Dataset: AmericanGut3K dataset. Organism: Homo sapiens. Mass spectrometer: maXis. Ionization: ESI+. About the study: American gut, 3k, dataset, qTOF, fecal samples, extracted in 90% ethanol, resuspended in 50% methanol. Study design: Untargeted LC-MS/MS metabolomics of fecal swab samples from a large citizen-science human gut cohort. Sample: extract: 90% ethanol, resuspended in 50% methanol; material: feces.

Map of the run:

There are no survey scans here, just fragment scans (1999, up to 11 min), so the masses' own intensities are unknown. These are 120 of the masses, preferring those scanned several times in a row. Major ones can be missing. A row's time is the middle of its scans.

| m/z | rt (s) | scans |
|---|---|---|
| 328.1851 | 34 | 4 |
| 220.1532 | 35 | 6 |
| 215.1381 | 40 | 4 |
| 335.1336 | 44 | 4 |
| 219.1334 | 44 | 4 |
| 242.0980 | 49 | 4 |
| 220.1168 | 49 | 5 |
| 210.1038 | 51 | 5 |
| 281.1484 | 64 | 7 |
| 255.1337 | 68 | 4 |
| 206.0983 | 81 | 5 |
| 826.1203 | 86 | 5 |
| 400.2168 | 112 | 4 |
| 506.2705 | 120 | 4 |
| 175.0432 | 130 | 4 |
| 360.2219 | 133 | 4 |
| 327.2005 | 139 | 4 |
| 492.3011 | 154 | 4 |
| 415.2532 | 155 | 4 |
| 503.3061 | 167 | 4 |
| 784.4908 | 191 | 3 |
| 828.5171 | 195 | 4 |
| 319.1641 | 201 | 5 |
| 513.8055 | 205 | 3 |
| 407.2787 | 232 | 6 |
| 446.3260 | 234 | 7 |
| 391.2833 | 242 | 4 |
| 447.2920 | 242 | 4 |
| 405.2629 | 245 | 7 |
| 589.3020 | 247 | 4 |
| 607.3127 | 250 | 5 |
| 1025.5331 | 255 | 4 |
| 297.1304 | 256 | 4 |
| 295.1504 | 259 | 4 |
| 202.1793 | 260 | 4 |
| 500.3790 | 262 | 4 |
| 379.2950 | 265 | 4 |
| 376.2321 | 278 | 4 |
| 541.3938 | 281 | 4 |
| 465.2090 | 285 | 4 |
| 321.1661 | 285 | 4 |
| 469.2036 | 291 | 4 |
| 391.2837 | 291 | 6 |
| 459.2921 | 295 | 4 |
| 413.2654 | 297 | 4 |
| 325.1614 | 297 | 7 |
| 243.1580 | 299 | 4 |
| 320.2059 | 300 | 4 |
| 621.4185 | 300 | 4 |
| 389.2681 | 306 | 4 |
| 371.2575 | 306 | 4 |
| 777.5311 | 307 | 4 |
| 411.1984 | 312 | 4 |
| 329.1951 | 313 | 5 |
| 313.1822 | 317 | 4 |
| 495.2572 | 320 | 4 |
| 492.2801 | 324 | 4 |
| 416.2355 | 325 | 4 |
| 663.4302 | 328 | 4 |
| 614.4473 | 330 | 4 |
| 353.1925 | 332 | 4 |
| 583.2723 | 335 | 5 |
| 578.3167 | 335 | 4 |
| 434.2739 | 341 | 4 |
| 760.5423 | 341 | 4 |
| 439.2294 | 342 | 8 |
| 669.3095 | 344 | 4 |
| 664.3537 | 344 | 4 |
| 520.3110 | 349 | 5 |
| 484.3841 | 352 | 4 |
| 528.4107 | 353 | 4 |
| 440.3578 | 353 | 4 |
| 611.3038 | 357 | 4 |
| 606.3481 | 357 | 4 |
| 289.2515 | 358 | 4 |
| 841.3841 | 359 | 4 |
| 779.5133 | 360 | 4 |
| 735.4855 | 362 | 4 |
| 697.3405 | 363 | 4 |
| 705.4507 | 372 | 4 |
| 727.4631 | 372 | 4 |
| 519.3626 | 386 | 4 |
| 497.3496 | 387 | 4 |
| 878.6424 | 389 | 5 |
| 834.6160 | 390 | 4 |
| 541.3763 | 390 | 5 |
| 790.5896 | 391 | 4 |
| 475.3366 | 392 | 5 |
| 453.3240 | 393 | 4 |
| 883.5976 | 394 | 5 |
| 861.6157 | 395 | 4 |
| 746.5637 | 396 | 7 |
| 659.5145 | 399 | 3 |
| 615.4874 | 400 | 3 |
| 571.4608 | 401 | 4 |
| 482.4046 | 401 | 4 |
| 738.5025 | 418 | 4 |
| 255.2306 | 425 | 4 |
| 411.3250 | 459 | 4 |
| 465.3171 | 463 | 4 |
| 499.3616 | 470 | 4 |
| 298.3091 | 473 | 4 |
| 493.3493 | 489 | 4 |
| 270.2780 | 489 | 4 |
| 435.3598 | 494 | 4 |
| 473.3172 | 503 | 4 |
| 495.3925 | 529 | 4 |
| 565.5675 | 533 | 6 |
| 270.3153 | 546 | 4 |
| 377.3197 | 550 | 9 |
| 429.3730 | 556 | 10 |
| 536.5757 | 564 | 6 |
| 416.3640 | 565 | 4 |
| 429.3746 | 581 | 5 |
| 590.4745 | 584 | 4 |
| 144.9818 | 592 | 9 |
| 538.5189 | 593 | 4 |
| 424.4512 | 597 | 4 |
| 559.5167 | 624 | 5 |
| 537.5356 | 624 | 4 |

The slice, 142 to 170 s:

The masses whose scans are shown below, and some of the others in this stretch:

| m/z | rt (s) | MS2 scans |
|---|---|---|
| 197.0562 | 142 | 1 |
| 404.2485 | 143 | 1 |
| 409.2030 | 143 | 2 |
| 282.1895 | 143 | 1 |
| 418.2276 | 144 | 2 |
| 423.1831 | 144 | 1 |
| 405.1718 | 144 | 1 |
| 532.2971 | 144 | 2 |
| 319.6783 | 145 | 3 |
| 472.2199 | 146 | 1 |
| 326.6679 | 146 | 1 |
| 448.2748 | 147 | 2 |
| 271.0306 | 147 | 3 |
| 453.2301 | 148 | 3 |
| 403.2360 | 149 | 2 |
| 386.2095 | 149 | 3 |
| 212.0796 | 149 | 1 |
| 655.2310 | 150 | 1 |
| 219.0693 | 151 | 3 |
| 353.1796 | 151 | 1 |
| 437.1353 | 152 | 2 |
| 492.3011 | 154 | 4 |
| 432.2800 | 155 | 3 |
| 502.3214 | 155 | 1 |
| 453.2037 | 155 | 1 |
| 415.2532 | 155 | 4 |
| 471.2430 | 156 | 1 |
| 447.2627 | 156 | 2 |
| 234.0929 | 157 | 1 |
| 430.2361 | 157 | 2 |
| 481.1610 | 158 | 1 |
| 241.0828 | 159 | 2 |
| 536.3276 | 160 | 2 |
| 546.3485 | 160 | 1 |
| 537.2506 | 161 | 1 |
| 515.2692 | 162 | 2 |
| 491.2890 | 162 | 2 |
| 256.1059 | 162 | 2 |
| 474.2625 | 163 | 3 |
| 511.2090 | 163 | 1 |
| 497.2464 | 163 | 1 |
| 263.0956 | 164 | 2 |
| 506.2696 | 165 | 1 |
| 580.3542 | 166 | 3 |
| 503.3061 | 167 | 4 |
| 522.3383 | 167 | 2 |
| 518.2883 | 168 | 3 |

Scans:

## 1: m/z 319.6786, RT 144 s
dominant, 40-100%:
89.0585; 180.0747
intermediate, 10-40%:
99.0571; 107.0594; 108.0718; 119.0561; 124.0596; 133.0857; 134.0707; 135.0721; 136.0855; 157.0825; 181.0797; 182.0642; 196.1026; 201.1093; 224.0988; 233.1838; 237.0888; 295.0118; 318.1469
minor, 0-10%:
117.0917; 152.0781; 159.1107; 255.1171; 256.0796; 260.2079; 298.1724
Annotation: Fragments with one fitting formula: 107.0594 C6H7N2+, 89.0585 C4H9O2+. Possible markers: 89.0585 (polyethylene glycol unit).

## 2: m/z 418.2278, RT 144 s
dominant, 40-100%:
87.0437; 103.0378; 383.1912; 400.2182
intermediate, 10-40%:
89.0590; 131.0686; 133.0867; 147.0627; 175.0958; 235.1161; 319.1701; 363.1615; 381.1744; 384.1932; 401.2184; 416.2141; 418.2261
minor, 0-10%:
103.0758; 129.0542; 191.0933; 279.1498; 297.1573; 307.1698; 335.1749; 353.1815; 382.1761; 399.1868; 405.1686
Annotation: Fragments with one fitting formula: 129.0542 C6H9O3+, 103.0378 C4H7O3+, 89.0590 C4H9O2+, 87.0437 C4H7O2+. Possible markers: 89.0590 (polyethylene glycol unit).

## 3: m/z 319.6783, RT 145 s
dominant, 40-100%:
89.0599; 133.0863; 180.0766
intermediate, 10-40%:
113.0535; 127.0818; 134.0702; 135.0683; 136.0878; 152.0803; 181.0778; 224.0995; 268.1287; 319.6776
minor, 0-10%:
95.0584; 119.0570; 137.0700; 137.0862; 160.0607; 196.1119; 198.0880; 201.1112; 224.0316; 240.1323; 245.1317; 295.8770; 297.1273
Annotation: Fragments with one fitting formula: 89.0599 C4H9O2+. Possible markers: 89.0599 (polyethylene glycol unit).

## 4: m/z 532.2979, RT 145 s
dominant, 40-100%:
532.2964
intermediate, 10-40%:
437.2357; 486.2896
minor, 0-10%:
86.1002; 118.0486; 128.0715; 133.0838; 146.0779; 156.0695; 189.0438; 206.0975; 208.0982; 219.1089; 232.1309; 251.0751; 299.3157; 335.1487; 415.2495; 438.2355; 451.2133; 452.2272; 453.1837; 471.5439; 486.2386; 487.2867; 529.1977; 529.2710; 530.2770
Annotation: Neutral losses: CH2O2 to 486.2896. Fragments with one fitting formula: 118.0486 C4H8NO3+.

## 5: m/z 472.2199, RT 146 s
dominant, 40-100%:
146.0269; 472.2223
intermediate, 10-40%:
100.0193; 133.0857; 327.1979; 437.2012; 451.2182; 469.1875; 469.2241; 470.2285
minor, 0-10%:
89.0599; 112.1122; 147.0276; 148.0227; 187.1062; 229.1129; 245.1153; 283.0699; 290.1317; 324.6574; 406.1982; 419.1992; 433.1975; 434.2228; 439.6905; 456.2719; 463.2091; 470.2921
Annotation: Fragments with one fitting formula: 133.0857 C6H13O3+, 89.0599 C4H9O2+. Possible markers: 133.0857 (polyethylene glycol unit).

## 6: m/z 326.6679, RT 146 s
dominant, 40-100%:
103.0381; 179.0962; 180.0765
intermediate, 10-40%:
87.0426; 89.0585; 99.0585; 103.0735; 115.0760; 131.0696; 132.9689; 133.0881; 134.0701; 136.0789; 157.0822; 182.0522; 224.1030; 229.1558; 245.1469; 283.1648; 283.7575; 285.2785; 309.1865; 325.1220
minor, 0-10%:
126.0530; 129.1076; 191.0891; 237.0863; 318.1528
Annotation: Fragments with one fitting formula: 103.0381 C4H7O3+, 89.0585 C4H9O2+, 87.0426 C4H7O2+. Possible markers: 89.0585 (polyethylene glycol unit).

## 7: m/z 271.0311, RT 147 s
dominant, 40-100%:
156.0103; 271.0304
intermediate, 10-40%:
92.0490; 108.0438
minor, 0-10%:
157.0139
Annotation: Level 2: sulfamethizole | C9H10N4O2S2 | [M+H]+ | Cc1nnc(NS(=O)(=O)c2ccc(N)cc2)s1.
Peaks: m/z 92.0490 C6H6N+ from *c1ccc(N)cc1 | m/z 108.0438 C6H6NO+ | m/z 156.0103 C6H6NO2S+ from *S(=O)(=O)c1ccc(N)cc1 | m/z 271.0304 precursor

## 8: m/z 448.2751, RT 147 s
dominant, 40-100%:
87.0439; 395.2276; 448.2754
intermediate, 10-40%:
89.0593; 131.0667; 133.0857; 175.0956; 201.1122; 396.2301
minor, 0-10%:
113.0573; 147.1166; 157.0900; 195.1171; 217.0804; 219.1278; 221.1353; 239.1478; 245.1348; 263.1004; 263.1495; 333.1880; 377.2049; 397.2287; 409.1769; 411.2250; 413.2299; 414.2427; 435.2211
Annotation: Fragments with one fitting formula: 147.1166 C11H15+, 133.0857 C6H13O3+, 89.0593 C4H9O2+, 87.0439 C4H7O2+. Possible markers: 133.0857 (polyethylene glycol unit), 89.0593 (polyethylene glycol unit).

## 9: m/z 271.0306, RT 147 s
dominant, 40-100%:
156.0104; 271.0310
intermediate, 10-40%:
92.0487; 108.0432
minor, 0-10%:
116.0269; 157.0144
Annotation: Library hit: sulfamethizole; C9H10N4O2S2; [M+H]+; Cc1nnc(NS(=O)(=O)c2ccc(N)cc2)s1.
Peaks: m/z 92.0487 C6H6N+ from *c1ccc(N)cc1 | m/z 108.0432 C6H6NO+ | m/z 116.0269 C3H6N3S+ | m/z 156.0104 C6H6NO2S+ from *S(=O)(=O)c1ccc(N)cc1 | m/z 271.0310 precursor

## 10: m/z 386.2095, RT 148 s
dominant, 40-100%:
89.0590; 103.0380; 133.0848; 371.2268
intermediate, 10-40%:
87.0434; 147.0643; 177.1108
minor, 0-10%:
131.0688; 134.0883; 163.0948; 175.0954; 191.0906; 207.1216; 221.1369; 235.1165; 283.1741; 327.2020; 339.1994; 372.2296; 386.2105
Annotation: Reads as magnesium adduct ion (MgC13H34N2O9+).

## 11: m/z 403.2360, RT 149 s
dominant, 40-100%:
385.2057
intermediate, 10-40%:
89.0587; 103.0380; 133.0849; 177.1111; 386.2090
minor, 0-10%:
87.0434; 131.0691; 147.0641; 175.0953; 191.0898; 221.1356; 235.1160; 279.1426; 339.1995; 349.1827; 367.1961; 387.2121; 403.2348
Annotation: Reads as magnesium adduct ion (MgC14H36N4O6Na+).

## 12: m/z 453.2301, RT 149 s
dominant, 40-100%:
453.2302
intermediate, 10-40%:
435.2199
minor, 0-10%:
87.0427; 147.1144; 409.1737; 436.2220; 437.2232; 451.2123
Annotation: Candidate ion formulas, none certain: C20H37O11+ 0.44; C18H38NaO11+ 0.16.

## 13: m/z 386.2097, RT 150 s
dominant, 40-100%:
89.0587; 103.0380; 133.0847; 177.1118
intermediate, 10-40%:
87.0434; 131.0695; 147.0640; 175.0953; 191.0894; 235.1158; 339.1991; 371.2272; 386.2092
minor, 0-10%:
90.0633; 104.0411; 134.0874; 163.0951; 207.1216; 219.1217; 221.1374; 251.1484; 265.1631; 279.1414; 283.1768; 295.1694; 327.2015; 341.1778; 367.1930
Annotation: Reads as magnesium adduct ion (MgC13H34N2O9+).

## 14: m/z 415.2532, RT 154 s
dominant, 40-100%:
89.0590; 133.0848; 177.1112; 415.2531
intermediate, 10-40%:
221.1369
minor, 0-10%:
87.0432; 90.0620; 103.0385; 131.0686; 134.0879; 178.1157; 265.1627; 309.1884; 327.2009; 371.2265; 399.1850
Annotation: [M+H]+ of Nonaethylene glycol (C18H38O10); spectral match. OCCOCCOCCOCCOCCOCCOCCOCCOCCO.
Peaks: m/z 87.0432 C4H7O2+ | m/z 89.0590 C4H9O2+ from *CCOCCO | m/z 131.0686 C6H11O3+ | m/z 133.0848 C6H13O3+ from *CCOCCOCCO | m/z 221.1369 C10H21O5+ from *CCOCCOCCOCCOCCO | m/z 265.1627 C12H25O6+ from *CCOCCOCCOCCOCCOCCO | m/z 309.1884 C14H29O7+ from *CCOCCOCCOCCOCCOCCOCCO | m/z 327.2009 C14H31O8+ from *OCCOCCOCCOCCOCCOCCOCCO | m/z 371.2265 C16H35O9+ | m/z 415.2531 precursor

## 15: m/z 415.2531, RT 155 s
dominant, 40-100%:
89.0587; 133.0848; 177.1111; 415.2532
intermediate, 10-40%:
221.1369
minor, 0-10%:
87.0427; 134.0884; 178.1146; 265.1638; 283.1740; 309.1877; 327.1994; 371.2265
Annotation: [M+H]+, C18H38O10, OCCOCCOCCOCCOCCOCCOCCOCCOCCO, Nonaethylene glycol [level 2].
Peaks: m/z 87.0427 C4H7O2+ | m/z 89.0587 C4H9O2+ from *CCOCCO | m/z 133.0848 C6H13O3+ from *CCOCCOCCO | m/z 221.1369 C10H21O5+ from *CCOCCOCCOCCOCCO | m/z 265.1638 C12H25O6+ from *CCOCCOCCOCCOCCOCCO | m/z 283.1740 C12H27O7+ from *OCCOCCOCCOCCOCCOCCO | m/z 309.1877 C14H29O7+ from *CCOCCOCCOCCOCCOCCOCCO | m/z 327.1994 C14H31O8+ from *OCCOCCOCCOCCOCCOCCOCCO | m/z 371.2265 C16H35O9+ | m/z 415.2532 precursor

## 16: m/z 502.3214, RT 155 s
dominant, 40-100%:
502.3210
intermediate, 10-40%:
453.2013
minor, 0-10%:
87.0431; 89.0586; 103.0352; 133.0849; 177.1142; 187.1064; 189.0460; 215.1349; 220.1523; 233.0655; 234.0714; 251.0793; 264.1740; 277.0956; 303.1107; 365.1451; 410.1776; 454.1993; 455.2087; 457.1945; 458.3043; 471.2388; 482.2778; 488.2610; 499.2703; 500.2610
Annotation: Best ion formula, uncertain: C22H48NO11+. This spectrum alone may not be enough to confirm it.

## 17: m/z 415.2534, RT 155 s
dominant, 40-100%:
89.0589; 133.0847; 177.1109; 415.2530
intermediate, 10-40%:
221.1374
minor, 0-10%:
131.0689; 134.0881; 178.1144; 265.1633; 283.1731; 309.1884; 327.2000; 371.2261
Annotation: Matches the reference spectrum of Nonaethylene glycol. Formula C18H38O10, ion [M+H]+, structure C(COCCOCCOCCOCCOCCOCCO)OCCOCCO.
Peaks: m/z 89.0589 C4H9O2+ from *CCOCCO | m/z 131.0689 C6H11O3+ | m/z 133.0847 C6H13O3+ from *CCOCCOCCO | m/z 221.1374 C10H21O5+ from *CCOCCOCCOCCOCCO | m/z 265.1633 C12H25O6+ from *CCOCCOCCOCCOCCOCCO | m/z 283.1731 C12H27O7+ from *OCCOCCOCCOCCOCCOCCO | m/z 309.1884 C14H29O7+ from *CCOCCOCCOCCOCCOCCOCCO | m/z 327.2000 C14H31O8+ from *OCCOCCOCCOCCOCCOCCOCCO | m/z 371.2261 C16H35O9+ | m/z 415.2530 precursor

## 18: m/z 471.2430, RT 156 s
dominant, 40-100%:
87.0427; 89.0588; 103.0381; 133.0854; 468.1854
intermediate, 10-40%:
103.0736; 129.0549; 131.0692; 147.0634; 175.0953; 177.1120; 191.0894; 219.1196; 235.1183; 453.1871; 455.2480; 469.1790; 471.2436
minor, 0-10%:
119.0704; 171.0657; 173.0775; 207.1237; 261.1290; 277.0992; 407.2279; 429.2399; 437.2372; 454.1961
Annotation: Tentatively COC(=O)CCOCCOCCOCCOCCOCCOCCOCCOCC(=O)O or a related isomer (C20H38O12, [M+H]+). Likely class: Carboxylic acids and derivatives.
Ranked candidates for C20H38O12 [M+H]+: COC(=O)CCOCCOCCOCCOCCOCCOCCOCCOCC(=O)O 0.25 | CC(=O)OCCOCCOCCOCCOCCOCCOCCOCCOCC(=O)O 0.04 | something else 0.71
Peaks: m/z 87.0427 C4H7O2+ | m/z 89.0588 C4H9O2+ | m/z 103.0381 C4H7O3+ | m/z 119.0704 C5H11O3+ | m/z 131.0692 C6H11O3+ | m/z 133.0854 C6H13O3+ | m/z 147.0634 C6H11O4+ | m/z 175.0953 C8H15O4+ | m/z 191.0894 C8H15O5+ | m/z 471.2436 precursor

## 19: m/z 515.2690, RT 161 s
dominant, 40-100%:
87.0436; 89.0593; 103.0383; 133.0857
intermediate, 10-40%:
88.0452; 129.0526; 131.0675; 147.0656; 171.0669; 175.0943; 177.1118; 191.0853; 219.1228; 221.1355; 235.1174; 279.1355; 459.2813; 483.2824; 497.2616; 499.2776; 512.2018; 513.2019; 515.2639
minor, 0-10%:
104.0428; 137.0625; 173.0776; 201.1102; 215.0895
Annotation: Ion C22H43O13+, likely [M+H]+ of C22H42O13; structure open.
Ranked candidates for C22H42O13 [M+H]+: CC(=O)OCCOCCOCCOCCOCCOCCOCCOCCOCCOCC(=O)O 0.12 | O=CCOCCOCCOCCOCCOCCOCCOCCOCCOCCOCC(=O)O 0.12 | O=C(O)CCOCCOCCOCCOCCOCCOCCOCCOCCOCCC(=O)O 0.03 | something else 0.73
Peaks: m/z 87.0436 C4H7O2+ | m/z 89.0593 C4H9O2+ | m/z 103.0383 C4H7O3+ | m/z 133.0857 C6H13O3+ | m/z 175.0943 C8H15O4+ | m/z 191.0853 C15H11+ | m/z 201.1102 C10H17O4+ | m/z 215.0895 C10H15O5+ | m/z 221.1355 C10H21O5+ | m/z 235.1174 C10H19O6+ | m/z 279.1355 C19H19O2+ | m/z 515.2639 precursor

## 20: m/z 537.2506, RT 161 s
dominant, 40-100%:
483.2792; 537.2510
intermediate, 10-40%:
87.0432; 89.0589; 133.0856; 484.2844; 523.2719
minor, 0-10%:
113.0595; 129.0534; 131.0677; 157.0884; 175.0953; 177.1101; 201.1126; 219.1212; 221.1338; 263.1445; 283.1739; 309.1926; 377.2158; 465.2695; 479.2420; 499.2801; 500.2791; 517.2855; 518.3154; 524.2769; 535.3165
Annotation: Elutes with scan 19, and together they fit one molecule, C22H42O13, as [M+H]+ there and [M+Na]+ here. So this ion is probably C22H42NaO13+.

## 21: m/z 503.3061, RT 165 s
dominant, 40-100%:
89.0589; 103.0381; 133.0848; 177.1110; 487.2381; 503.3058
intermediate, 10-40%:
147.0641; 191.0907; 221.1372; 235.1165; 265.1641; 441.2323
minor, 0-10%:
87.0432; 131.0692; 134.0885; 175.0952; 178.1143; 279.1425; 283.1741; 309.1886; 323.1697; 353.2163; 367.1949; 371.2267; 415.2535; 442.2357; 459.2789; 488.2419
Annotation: Composition C22H47O12+; not identified further.
Peaks: m/z 87.0432 C4H7O2+ | m/z 89.0589 C4H9O2+ | m/z 103.0381 C4H7O3+ | m/z 131.0692 C6H11O3+ | m/z 133.0848 C6H13O3+ | m/z 147.0641 C6H11O4+ | m/z 175.0952 C8H15O4+ | m/z 191.0907 C8H15O5+ | m/z 221.1372 C10H21O5+ | m/z 235.1165 C10H19O6+ | m/z 265.1641 C12H25O6+ | m/z 309.1886 C14H29O7+ | m/z 353.2163 C16H33O8+ | m/z 415.2535 C18H39O10+ | m/z 441.2323 C19H37O11+ | m/z 459.2789 C20H43O11+ | m/z 503.3058 precursor

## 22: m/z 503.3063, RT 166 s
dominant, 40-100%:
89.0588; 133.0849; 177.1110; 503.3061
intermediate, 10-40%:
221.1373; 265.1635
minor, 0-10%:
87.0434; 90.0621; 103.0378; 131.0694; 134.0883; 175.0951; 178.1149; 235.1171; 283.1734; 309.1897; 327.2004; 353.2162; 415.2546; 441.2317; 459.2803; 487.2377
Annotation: [M+H]+ of C22H46O12. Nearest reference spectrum undecaethylene glycol, OCCOCCOCCOCCOCCOCCOCCOCCOCCOCCOCCO; the fit is partial, so an isomer is as likely.
Peaks: m/z 87.0434 C4H7O2+ | m/z 89.0588 C4H9O2+ | m/z 131.0694 C6H11O3+ | m/z 133.0849 C6H13O3+ | m/z 175.0951 C8H15O4+ | m/z 221.1373 C10H21O5+ | m/z 265.1635 C12H25O6+ | m/z 283.1734 C12H27O7+ | m/z 327.2004 C14H31O8+ | m/z 503.3061 precursor

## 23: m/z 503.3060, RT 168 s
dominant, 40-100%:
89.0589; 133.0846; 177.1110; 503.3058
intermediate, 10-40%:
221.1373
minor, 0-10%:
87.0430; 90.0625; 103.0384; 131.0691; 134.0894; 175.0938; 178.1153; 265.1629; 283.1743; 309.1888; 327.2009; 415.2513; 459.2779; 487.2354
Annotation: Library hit: undecaethylene glycol; C22H46O12; [M+H]+; C(COCCOCCOCCOCCOCCOCCOCCO)OCCOCCOCCO. Regioisomers cannot be ruled out by MS2.
Peaks: m/z 87.0430 C4H7O2+ | m/z 89.0589 C4H9O2+ from *CCOCCO | m/z 131.0691 C6H11O3+ | m/z 133.0846 C6H13O3+ from *CCOCCOCCO | m/z 221.1373 C10H21O5+ from *CCOCCOCCOCCOCCO | m/z 265.1629 C12H25O6+ from *CCOCCOCCOCCOCCOCCO | m/z 283.1743 C12H27O7+ from *OCCOCCOCCOCCOCCOCCO | m/z 327.2009 C14H31O8+ from *OCCOCCOCCOCCOCCOCCOCCO | m/z 503.3058 precursor

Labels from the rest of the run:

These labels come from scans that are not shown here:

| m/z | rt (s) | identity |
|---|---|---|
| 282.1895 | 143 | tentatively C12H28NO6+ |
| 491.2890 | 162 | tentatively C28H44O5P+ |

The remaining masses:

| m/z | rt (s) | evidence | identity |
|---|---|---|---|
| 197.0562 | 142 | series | probably an ethoxylated polymer, one of a series 44.026 Da apart in neutral mass |
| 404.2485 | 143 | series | probably an ethoxylated polymer, one of a series 44.026 Da apart in neutral mass |
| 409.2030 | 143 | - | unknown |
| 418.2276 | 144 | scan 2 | unknown |
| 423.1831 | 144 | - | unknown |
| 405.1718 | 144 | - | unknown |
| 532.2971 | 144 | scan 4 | unknown |
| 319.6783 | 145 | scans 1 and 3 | unknown |
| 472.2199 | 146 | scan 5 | unknown |
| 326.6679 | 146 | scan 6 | unknown |
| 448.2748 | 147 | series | probably an ethoxylated polymer, one of a series 44.026 Da apart in neutral mass |
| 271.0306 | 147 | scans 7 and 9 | putatively sulfamethizole, C9H10N4O2S2 [M+H]+, often an added standard |
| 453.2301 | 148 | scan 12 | unknown |
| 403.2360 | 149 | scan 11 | probably a magnesium adduct ion |
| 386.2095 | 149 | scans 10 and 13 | probably a magnesium adduct ion |
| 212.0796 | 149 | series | probably an ethoxylated polymer, one of a series 44.026 Da apart in neutral mass |
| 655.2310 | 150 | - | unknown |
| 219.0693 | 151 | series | probably an ethoxylated polymer, one of a series 44.026 Da apart in neutral mass |
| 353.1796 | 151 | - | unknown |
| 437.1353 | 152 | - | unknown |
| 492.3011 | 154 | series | probably an ethoxylated polymer, one of a series 44.026 Da apart in neutral mass |
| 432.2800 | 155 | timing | probably [M+NH4]+ of the molecule that gives 415.2532 (putatively Nonaethylene glycol), usually a lab contaminant |
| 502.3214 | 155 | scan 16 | tentatively C22H48NO11+ |
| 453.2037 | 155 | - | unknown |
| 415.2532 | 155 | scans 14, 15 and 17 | putatively Nonaethylene glycol, C18H38O10 [M+H]+, usually a lab contaminant |
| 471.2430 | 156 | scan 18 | tentatively COC(=O)CCOCCOCCOCCOCCOCCOCCOCCOCC(=O)O or an isomer, C20H38O12 [M+H]+, usually a lab contaminant |
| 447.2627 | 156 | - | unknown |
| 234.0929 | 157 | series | probably an ethoxylated polymer, one of a series 44.026 Da apart in neutral mass |
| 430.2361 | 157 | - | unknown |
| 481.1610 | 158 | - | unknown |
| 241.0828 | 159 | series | probably an ethoxylated polymer, one of a series 44.026 Da apart in neutral mass |
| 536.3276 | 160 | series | probably an ethoxylated polymer, one of a series 44.026 Da apart in neutral mass |
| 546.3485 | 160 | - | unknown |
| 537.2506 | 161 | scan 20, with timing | probably [M+Na]+ of the molecule that gives 515.2692 (C22H42O13) |
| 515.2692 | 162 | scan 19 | probably C22H42O13 [M+H]+ |
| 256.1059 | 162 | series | probably an ethoxylated polymer, one of a series 44.026 Da apart in neutral mass |
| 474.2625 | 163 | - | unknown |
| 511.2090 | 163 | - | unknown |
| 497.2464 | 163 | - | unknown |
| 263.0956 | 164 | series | probably an ethoxylated polymer, one of a series 44.026 Da apart in neutral mass |
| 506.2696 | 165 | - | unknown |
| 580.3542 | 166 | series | probably an ethoxylated polymer, one of a series 44.026 Da apart in neutral mass |
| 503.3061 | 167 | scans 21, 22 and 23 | putatively undecaethylene glycol, C22H46O12 [M+H]+, usually a lab contaminant |
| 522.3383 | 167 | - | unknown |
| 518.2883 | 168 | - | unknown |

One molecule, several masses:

- At 155 s, 2 masses probably come from one molecule, putatively Nonaethylene glycol (C18H38O10), usually a lab contaminant: 415.2532 [M+H]+ and 432.2800 [M+NH4]+.
- At 162 s, 2 masses probably come from one molecule, C22H42O13: 515.2692 [M+H]+ and 537.2506 [M+Na]+.